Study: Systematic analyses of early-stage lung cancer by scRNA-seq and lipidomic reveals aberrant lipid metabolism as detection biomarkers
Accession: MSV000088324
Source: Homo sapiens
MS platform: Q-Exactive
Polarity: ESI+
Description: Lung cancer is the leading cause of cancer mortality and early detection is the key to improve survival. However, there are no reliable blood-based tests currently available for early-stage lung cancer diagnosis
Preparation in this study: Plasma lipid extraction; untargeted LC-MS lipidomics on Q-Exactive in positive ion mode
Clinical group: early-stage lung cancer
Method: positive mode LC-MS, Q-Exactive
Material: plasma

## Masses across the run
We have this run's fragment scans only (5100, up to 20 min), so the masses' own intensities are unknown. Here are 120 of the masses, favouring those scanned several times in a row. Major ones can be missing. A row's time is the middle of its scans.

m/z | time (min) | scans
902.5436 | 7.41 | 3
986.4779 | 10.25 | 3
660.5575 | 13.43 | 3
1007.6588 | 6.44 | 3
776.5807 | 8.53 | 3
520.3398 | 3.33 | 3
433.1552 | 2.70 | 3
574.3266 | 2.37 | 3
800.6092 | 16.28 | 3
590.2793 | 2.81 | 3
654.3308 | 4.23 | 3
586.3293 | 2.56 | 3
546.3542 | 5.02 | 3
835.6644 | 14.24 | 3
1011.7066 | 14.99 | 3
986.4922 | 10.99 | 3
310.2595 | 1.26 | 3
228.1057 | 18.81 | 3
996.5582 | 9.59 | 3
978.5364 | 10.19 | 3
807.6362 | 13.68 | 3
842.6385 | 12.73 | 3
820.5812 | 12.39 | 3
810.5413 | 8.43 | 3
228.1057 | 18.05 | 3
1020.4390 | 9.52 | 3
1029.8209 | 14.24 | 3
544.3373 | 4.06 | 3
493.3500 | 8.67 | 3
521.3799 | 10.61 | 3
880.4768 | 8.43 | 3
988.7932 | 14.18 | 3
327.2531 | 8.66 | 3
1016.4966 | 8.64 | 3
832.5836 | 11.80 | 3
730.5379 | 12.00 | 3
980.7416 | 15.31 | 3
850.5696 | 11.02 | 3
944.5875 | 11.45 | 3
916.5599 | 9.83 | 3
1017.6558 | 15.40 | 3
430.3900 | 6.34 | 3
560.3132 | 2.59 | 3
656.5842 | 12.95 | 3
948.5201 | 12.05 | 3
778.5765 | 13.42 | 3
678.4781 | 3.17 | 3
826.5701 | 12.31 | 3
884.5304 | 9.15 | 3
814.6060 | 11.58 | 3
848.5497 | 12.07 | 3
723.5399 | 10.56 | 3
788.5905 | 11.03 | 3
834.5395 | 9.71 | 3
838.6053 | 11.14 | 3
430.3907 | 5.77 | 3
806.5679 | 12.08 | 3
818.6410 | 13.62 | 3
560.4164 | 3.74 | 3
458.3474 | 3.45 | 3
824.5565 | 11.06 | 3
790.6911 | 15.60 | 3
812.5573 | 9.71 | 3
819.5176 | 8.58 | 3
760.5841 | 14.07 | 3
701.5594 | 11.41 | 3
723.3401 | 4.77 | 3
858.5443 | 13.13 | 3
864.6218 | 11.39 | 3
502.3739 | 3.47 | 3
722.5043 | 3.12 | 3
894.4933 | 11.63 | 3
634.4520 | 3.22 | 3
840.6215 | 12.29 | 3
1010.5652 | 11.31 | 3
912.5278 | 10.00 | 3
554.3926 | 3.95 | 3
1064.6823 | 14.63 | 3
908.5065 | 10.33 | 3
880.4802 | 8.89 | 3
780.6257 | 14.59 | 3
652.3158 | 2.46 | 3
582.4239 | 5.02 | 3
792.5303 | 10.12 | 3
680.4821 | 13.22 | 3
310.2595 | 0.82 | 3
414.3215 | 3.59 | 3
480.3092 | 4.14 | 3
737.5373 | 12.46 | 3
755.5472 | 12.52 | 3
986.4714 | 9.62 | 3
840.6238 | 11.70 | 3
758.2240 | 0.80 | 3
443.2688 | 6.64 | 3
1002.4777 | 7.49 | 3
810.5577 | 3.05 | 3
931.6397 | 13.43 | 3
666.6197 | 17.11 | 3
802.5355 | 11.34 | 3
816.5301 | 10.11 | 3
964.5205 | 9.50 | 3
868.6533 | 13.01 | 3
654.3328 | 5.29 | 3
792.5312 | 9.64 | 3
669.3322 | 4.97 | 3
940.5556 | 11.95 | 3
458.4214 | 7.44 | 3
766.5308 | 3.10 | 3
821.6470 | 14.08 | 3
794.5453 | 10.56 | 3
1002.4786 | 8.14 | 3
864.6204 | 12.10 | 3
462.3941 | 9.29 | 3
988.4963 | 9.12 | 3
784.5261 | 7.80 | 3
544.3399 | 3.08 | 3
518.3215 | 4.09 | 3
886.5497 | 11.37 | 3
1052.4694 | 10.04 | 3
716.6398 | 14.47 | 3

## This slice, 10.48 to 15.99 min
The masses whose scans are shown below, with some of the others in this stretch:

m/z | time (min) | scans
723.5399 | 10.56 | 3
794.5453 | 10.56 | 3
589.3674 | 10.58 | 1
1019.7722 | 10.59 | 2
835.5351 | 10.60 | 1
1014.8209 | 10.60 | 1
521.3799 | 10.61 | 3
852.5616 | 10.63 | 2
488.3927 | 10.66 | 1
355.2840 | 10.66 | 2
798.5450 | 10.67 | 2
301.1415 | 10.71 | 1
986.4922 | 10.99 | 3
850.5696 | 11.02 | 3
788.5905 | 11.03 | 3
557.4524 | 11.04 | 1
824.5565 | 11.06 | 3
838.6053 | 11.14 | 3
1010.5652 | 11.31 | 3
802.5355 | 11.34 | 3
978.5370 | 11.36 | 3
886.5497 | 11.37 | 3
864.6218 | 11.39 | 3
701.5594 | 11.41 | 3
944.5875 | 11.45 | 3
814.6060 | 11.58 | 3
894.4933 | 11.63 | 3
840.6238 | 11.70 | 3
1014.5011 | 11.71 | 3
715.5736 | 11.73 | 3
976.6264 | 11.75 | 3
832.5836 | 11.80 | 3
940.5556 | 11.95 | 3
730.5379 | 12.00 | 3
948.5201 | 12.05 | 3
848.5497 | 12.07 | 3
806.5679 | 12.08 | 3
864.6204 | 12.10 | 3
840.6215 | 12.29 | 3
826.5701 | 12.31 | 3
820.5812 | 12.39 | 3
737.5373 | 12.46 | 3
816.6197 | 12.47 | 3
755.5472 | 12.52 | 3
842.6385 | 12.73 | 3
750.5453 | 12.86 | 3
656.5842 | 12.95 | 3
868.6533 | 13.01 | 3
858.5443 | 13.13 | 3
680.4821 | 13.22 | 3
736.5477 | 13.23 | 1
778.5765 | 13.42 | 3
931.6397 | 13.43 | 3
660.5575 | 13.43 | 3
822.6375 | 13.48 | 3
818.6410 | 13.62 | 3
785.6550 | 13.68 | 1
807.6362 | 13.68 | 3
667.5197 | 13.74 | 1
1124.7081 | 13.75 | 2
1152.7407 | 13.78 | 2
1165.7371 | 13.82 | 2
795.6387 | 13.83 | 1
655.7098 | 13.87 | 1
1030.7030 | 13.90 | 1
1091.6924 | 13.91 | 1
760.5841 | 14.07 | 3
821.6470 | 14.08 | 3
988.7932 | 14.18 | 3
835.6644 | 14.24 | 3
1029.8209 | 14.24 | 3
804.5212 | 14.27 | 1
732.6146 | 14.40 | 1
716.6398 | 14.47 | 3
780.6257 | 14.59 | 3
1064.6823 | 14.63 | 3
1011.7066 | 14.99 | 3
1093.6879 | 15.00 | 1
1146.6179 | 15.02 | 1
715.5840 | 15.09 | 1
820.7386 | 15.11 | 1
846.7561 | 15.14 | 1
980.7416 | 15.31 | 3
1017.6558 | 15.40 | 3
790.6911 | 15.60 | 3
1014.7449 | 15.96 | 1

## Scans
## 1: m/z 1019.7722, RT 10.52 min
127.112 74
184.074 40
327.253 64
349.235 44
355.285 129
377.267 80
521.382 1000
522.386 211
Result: Ion formula C58H108NaO12+; adduct and structure open. Some main peaks are unassigned, so the spectrum may be mixed.

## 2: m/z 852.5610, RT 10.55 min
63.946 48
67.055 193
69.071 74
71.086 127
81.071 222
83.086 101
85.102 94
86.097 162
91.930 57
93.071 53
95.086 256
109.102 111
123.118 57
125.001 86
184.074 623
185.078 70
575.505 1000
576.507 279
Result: Tentative composition C43H83NO13P+. (p = 0.84). Class: Glycerophospholipids. This scan alone may not settle the call.
Assigned peaks: 67.055 C5H7+ | 69.071 C5H9+ | 71.086 C5H11+ | 81.071 C6H9+ | 83.086 C6H11+ | 85.102 C6H13+ | 93.071 C7H9+ | 95.086 C7H11+ | 109.102 C8H13+ | 123.118 C9H15+ | 125.001 C2H6O4P+ | 575.505 C37H67O4+

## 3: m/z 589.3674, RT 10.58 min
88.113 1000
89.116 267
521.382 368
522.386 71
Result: By mass alone: 88.113 C5H14N+. Ranked ion formulas (unconfirmed): C33H53N2O5S+ 0.11. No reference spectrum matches.

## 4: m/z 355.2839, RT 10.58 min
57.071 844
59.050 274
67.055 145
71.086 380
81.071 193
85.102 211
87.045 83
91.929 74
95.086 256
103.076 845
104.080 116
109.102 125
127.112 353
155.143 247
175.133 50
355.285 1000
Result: Ion formula C21H39O4+; adduct and structure open. This scan alone may not settle the call. (p = 0.96).
Assigned peaks: 57.071 C4H9+ | 59.050 C3H7O+ | 67.055 C5H7+ | 71.086 C5H11+ | 81.071 C6H9+ | 85.102 C6H13+ | 87.045 C4H7O2+ | 95.086 C7H11+ | 103.076 C5H11O2+ | 109.102 C8H13+ | 127.112 C8H15O+ | 155.143 C10H19O+ | 175.133 C9H19O3+ | 355.285 C21H39O4+ precursor

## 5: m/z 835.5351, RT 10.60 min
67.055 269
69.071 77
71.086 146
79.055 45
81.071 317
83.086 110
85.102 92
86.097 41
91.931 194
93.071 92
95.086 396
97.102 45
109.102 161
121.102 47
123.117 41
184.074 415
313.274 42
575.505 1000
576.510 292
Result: By mass alone: 109.102 C8H13+, 95.086 C7H11+, 93.071 C7H9+, 85.102 C6H13+, 83.086 C6H11+, 81.071 C6H9+, 71.086 C5H11+, 69.071 C5H9+, 67.055 C5H7+. No confident formula. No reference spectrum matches.

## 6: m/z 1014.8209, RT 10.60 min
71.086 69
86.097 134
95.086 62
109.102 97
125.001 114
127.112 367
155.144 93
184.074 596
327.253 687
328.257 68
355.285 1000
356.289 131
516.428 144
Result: By mass alone: 109.102 C8H13+, 95.086 C7H11+, 86.097 C5H12N+, 71.086 C5H11+. No confident formula. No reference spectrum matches.

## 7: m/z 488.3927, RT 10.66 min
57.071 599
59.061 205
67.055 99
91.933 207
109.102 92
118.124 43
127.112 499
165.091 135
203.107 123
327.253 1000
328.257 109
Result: Tentative composition C27H54NO6+.
Assigned peaks: 57.071 C4H9+ | 67.055 C5H7+ | 109.102 C8H13+ | 127.112 C8H15O+ | 165.091 C10H13O2+ | 203.107 C13H15O2+ | 327.253 C19H35O4+

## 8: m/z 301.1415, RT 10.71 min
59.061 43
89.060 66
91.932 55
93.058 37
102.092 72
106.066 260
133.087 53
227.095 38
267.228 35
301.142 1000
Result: By mass alone: 106.066 C7H8N+, 89.060 C4H9O2+, 59.061 C2H7N2+. Commonly read as 89.060 (polyethylene glycol unit), though other structures fit. No confident formula. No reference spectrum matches.

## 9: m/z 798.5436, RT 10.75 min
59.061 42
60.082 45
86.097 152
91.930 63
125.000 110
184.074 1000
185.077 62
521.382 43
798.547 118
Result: Tentative composition C42H82KNO8P+. Another ion of the same compound would help confirm this. (p = 0.55).
Assigned peaks: 60.082 C3H10N+ | 86.097 C5H12N+ | 798.547 C42H82KNO8P+ precursor

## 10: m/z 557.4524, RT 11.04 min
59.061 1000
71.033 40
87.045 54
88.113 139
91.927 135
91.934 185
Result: Tentative composition C31H61N2O6+. Another ion of the same compound would help confirm this. (p = 0.52).
Assigned peaks: 59.061 C2H7N2+ | 87.045 C4H7O2+ | 88.113 C5H14N+

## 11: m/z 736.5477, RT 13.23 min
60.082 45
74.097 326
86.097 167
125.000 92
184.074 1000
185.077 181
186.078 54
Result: By mass alone: 86.097 C5H12N+, 74.097 C4H12N+. No confident formula. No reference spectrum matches.

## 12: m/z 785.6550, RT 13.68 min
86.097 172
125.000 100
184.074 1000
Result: Fragments are those of a sphingomyelin. Mass fits SM 40:2;O2, C45H89N2O6P, as [M+H]+.
Assigned peaks: 86.097 C5H12N+ | 125.000 C2H6O4P+

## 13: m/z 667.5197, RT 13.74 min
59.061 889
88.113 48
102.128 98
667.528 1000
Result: By mass alone: 102.128 C6H16N+, 88.113 C5H14N+, 59.061 C2H7N2+. No confident formula. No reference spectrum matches.

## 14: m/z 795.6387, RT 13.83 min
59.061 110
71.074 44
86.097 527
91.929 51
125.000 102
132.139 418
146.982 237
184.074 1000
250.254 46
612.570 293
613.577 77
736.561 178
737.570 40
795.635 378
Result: Tentative composition C44H89N2NaO6P+. (p = 0.54).
Assigned peaks: 59.061 C2H7N2+ | 86.097 C5H12N+ | 132.139 C7H18NO+ | 146.982 C2H5NaO4P+ | 250.254 C17H32N+ | 736.561 C41H80NNaO6P+ | 795.635 C44H89N2NaO6P+ precursor

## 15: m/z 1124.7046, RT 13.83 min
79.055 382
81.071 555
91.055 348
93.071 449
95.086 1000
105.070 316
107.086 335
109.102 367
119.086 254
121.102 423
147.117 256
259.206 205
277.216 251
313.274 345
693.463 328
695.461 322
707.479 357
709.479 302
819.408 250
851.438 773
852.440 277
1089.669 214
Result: Neutral losses: H2O + NH3 to 1089.669. By mass alone: 147.117 C11H15+, 121.102 C9H13+, 119.086 C9H11+, 109.102 C8H13+, 107.086 C8H11+, 105.070 C8H9+, 95.086 C7H11+, 93.071 C7H9+, 91.055 C7H7+, 81.071 C6H9+, 79.055 C6H7+. Commonly read as 91.055 (benzyl or tropylium), though other structures fit. No confident formula. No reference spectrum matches.

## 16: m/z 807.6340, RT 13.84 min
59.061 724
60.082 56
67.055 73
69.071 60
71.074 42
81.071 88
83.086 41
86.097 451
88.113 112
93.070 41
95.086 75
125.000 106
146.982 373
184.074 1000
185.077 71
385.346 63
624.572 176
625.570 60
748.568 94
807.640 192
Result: Comes out with scan 12, and together they fit one molecule, C45H89N2O6P, as [M+H]+ there and [M+Na]+ here. That would make the ion C45H89N2NaO6P+.
Assigned peaks: 59.061 C2H7N2+ | 60.082 C3H10N+ | 67.055 C5H7+ | 69.071 C5H9+ | 81.071 C6H9+ | 83.086 C6H11+ | 86.097 C5H12N+ | 88.113 C5H14N+ | 93.070 C7H9+ | 95.086 C7H11+ | 748.568 C42H80NNaO6P+ | 807.640 C45H89N2NaO6P+ precursor

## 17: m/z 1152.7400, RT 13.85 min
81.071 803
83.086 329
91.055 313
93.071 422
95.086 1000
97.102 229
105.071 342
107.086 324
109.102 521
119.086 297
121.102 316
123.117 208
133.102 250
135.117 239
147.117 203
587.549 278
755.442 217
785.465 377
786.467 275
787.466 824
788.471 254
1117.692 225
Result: By mass alone: 147.117 C11H15+, 135.117 C10H15+, 133.102 C10H13+, 123.117 C9H15+, 121.102 C9H13+, 119.086 C9H11+, 109.102 C8H13+, 107.086 C8H11+, 105.071 C8H9+, 97.102 C7H13+, 95.086 C7H11+, 93.071 C7H9+, 91.055 C7H7+, 83.086 C6H11+, 81.071 C6H9+. Commonly read as 91.055 (benzyl or tropylium), though other structures fit. No confident formula. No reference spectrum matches.

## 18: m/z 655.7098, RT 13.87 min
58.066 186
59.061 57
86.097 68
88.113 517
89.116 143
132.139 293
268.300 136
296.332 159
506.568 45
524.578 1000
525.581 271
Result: By mass alone: 132.139 C7H18NO+, 88.113 C5H14N+, 86.097 C5H12N+, 59.061 C2H7N2+, 58.066 C3H8N+. No confident formula. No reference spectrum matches.

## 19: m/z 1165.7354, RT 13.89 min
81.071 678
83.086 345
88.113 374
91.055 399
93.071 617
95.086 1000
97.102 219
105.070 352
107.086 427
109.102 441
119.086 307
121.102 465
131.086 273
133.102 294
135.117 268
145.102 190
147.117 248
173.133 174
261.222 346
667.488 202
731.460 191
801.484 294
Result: By mass alone: 173.133 C13H17+, 145.102 C11H13+, 135.117 C10H15+, 133.102 C10H13+, 131.086 C10H11+, 121.102 C9H13+, 119.086 C9H11+, 109.102 C8H13+, 107.086 C8H11+, 105.070 C8H9+, 97.102 C7H13+, 95.086 C7H11+, 93.071 C7H9+, 91.055 C7H7+, 88.113 C5H14N+, 83.086 C6H11+, 81.071 C6H9+. Commonly read as 91.055 (benzyl or tropylium), though other structures fit. No confident formula. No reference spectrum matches.

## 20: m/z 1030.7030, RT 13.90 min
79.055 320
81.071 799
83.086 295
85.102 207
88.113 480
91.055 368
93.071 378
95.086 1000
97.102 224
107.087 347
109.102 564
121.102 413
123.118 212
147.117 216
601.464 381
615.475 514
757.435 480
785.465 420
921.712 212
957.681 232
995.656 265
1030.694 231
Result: By mass alone: 147.117 C11H15+, 123.118 C9H15+, 121.102 C9H13+, 109.102 C8H13+, 107.087 C8H11+, 97.102 C7H13+, 95.086 C7H11+, 93.071 C7H9+, 91.055 C7H7+, 88.113 C5H14N+, 85.102 C6H13+, 83.086 C6H11+, 81.071 C6H9+, 79.055 C6H7+. Commonly read as 91.055 (benzyl or tropylium), though other structures fit. No confident formula. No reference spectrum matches.

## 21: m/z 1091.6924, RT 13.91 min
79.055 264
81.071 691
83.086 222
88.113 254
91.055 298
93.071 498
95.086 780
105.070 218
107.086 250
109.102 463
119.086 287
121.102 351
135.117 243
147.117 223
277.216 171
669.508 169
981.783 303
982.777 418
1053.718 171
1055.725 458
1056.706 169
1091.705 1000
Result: Neutral losses: HCl to 1055.725. By mass alone: 147.117 C11H15+, 121.102 C9H13+, 119.086 C9H11+, 109.102 C8H13+, 107.086 C8H11+, 105.070 C8H9+, 95.086 C7H11+, 93.071 C7H9+, 91.055 C7H7+, 88.113 C5H14N+, 83.086 C6H11+, 81.071 C6H9+, 79.055 C6H7+. Commonly read as 91.055 (benzyl or tropylium), though other structures fit. No confident formula. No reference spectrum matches.

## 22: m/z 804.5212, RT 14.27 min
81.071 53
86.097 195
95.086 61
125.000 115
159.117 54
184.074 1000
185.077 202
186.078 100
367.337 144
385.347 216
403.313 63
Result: By mass alone: 159.117 C12H15+, 95.086 C7H11+, 86.097 C5H12N+, 81.071 C6H9+. No confident formula. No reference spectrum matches.

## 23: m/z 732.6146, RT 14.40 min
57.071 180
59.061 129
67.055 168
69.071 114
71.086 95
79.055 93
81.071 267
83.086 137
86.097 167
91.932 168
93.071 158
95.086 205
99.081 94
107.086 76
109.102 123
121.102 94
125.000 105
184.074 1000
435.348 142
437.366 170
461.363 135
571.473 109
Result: By mass alone: 121.102 C9H13+, 109.102 C8H13+, 107.086 C8H11+, 95.086 C7H11+, 93.071 C7H9+, 86.097 C5H12N+, 83.086 C6H11+, 81.071 C6H9+, 79.055 C6H7+, 71.086 C5H11+, 69.071 C5H9+, 67.055 C5H7+, 59.061 C2H7N2+, 57.071 C4H9+. No confident formula. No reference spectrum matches.

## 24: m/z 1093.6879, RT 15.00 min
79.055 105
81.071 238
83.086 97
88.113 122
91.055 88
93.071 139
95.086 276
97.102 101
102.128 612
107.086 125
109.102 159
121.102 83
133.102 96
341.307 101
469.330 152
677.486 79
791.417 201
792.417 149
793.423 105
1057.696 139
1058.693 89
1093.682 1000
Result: By mass alone: 133.102 C10H13+, 121.102 C9H13+, 109.102 C8H13+, 107.086 C8H11+, 102.128 C6H16N+, 97.102 C7H13+, 95.086 C7H11+, 93.071 C7H9+, 91.055 C7H7+, 88.113 C5H14N+, 83.086 C6H11+, 81.071 C6H9+, 79.055 C6H7+. No confident formula. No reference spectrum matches.

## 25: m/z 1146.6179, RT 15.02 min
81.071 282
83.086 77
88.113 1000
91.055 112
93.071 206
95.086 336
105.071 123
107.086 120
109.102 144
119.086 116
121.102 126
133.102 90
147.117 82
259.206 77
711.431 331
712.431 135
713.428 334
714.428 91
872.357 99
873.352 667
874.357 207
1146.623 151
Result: By mass alone: 147.117 C11H15+, 133.102 C10H13+, 121.102 C9H13+, 119.086 C9H11+, 109.102 C8H13+, 107.086 C8H11+, 105.071 C8H9+, 95.086 C7H11+, 93.071 C7H9+, 91.055 C7H7+, 88.113 C5H14N+, 83.086 C6H11+, 81.071 C6H9+. No confident formula. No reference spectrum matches.

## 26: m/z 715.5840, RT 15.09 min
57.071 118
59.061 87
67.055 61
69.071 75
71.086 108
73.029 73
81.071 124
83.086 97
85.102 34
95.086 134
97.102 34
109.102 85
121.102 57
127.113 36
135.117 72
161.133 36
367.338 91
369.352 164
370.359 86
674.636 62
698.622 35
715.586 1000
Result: Tentative composition C43H80NaO6+.
Assigned peaks: 57.071 C4H9+ | 67.055 C5H7+ | 69.071 C5H9+ | 71.086 C5H11+ | 73.029 C3H5O2+ | 81.071 C6H9+ | 83.086 C6H11+ | 85.102 C6H13+ | 95.086 C7H11+ | 97.102 C7H13+ | 109.102 C8H13+ | 121.102 C9H13+ | 127.113 C8H15O+ | 135.117 C10H15+ | 161.133 C12H17+ | 715.586 C43H80NaO6+ precursor

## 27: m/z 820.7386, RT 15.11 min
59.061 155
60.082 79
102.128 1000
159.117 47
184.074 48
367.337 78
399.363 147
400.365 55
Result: Tentative composition C51H98NO6+. (p = 0.51).
Assigned peaks: 159.117 C12H15+ | 367.337 C27H43+ | 399.363 C28H47O+

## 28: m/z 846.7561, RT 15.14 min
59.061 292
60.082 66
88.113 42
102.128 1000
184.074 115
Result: Tentative composition C53H100NO6+. (p = 0.71)

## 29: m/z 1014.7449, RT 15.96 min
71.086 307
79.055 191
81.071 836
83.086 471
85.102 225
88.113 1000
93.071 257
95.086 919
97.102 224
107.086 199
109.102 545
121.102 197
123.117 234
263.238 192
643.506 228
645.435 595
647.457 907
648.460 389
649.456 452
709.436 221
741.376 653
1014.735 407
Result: By mass alone: 123.117 C9H15+, 121.102 C9H13+, 109.102 C8H13+, 107.086 C8H11+, 97.102 C7H13+, 95.086 C7H11+, 93.071 C7H9+, 88.113 C5H14N+, 85.102 C6H13+, 83.086 C6H11+, 81.071 C6H9+, 79.055 C6H7+, 71.086 C5H11+. No confident formula. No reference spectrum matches.

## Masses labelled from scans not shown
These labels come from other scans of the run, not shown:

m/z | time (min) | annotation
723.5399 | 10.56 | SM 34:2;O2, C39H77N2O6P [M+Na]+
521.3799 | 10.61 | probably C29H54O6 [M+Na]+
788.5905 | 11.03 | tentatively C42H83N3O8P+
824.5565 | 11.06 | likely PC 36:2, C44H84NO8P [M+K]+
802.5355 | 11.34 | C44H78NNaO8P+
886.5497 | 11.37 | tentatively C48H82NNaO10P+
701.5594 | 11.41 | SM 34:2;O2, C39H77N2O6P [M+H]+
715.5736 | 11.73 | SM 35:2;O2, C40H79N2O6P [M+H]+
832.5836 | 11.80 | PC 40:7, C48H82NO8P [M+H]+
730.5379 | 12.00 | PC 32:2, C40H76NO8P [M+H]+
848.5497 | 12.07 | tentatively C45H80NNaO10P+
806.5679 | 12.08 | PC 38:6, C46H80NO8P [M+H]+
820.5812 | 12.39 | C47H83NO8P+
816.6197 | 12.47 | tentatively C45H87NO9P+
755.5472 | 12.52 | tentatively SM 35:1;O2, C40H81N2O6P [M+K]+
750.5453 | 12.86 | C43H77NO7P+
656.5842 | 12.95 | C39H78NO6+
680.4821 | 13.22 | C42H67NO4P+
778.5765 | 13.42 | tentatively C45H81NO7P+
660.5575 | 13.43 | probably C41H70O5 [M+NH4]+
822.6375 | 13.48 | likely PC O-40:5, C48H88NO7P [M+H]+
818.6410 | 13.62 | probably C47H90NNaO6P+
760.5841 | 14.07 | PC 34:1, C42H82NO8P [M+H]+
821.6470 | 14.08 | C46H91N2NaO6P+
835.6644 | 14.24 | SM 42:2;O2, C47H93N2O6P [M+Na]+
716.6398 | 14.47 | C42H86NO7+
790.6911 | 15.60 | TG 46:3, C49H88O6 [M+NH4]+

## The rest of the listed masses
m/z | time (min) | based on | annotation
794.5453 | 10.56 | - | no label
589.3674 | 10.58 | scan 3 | no label
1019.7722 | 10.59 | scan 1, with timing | probably [2M+Na]+ of the molecule that gives 521.3799 (C29H54O6)
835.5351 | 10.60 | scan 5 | no label
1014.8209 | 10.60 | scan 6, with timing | probably [2M+NH4]+ of the molecule that gives 521.3799 (C29H54O6)
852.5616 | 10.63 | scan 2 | tentatively C43H83NO13P+
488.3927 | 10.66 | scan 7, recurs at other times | tentatively C27H54NO6+ (perhaps background, or a peak's tail)
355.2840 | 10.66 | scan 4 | probably C21H39O4+
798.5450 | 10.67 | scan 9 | tentatively C42H82KNO8P+
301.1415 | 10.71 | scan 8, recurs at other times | no label (perhaps background, or a peak's tail)
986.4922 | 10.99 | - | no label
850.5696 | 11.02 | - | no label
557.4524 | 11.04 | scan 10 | tentatively C31H61N2O6+
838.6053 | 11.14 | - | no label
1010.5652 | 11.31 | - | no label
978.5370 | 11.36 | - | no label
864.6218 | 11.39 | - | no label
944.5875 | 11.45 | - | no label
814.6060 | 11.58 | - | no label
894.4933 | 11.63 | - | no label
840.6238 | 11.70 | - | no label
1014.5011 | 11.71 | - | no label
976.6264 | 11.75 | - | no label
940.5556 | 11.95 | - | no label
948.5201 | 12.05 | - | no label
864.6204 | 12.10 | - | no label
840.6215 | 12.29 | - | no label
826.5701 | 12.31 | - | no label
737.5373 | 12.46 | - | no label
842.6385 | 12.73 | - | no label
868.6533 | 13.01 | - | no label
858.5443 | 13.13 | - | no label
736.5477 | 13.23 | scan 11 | no label
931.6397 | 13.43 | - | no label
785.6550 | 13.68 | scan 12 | SM 40:2;O2, C45H89N2O6P [M+H]+
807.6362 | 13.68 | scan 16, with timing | probably [M+Na]+ of the molecule that gives 785.6550 (SM 40:2;O2)
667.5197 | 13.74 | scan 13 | no label
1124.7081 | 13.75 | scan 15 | no label
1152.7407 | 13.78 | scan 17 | no label
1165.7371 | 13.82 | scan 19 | no label
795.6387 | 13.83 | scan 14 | tentatively C44H89N2NaO6P+
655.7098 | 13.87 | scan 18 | no label
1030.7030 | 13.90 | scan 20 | no label
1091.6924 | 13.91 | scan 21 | no label
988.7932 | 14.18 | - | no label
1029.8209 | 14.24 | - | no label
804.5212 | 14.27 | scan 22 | no label
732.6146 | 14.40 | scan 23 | no label
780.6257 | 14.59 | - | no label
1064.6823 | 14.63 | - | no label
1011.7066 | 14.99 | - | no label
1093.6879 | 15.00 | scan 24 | no label
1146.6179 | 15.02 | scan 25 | no label
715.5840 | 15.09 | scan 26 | tentatively C43H80NaO6+
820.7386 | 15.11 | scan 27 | tentatively C51H98NO6+
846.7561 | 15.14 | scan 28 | tentatively C53H100NO6+
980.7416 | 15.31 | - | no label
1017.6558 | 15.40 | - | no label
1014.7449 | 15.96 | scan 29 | no label

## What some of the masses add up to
- At 10.61 min, 3 masses probably come from one molecule, C29H54O6: 521.3799 [M+Na]+, 1019.7722 [2M+Na]+ and 1014.8209 [2M+NH4]+.
- At 13.68 min, 2 masses probably come from one molecule, SM 40:2;O2 (C45H89N2O6P): 785.6550 [M+H]+ and 807.6362 [M+Na]+.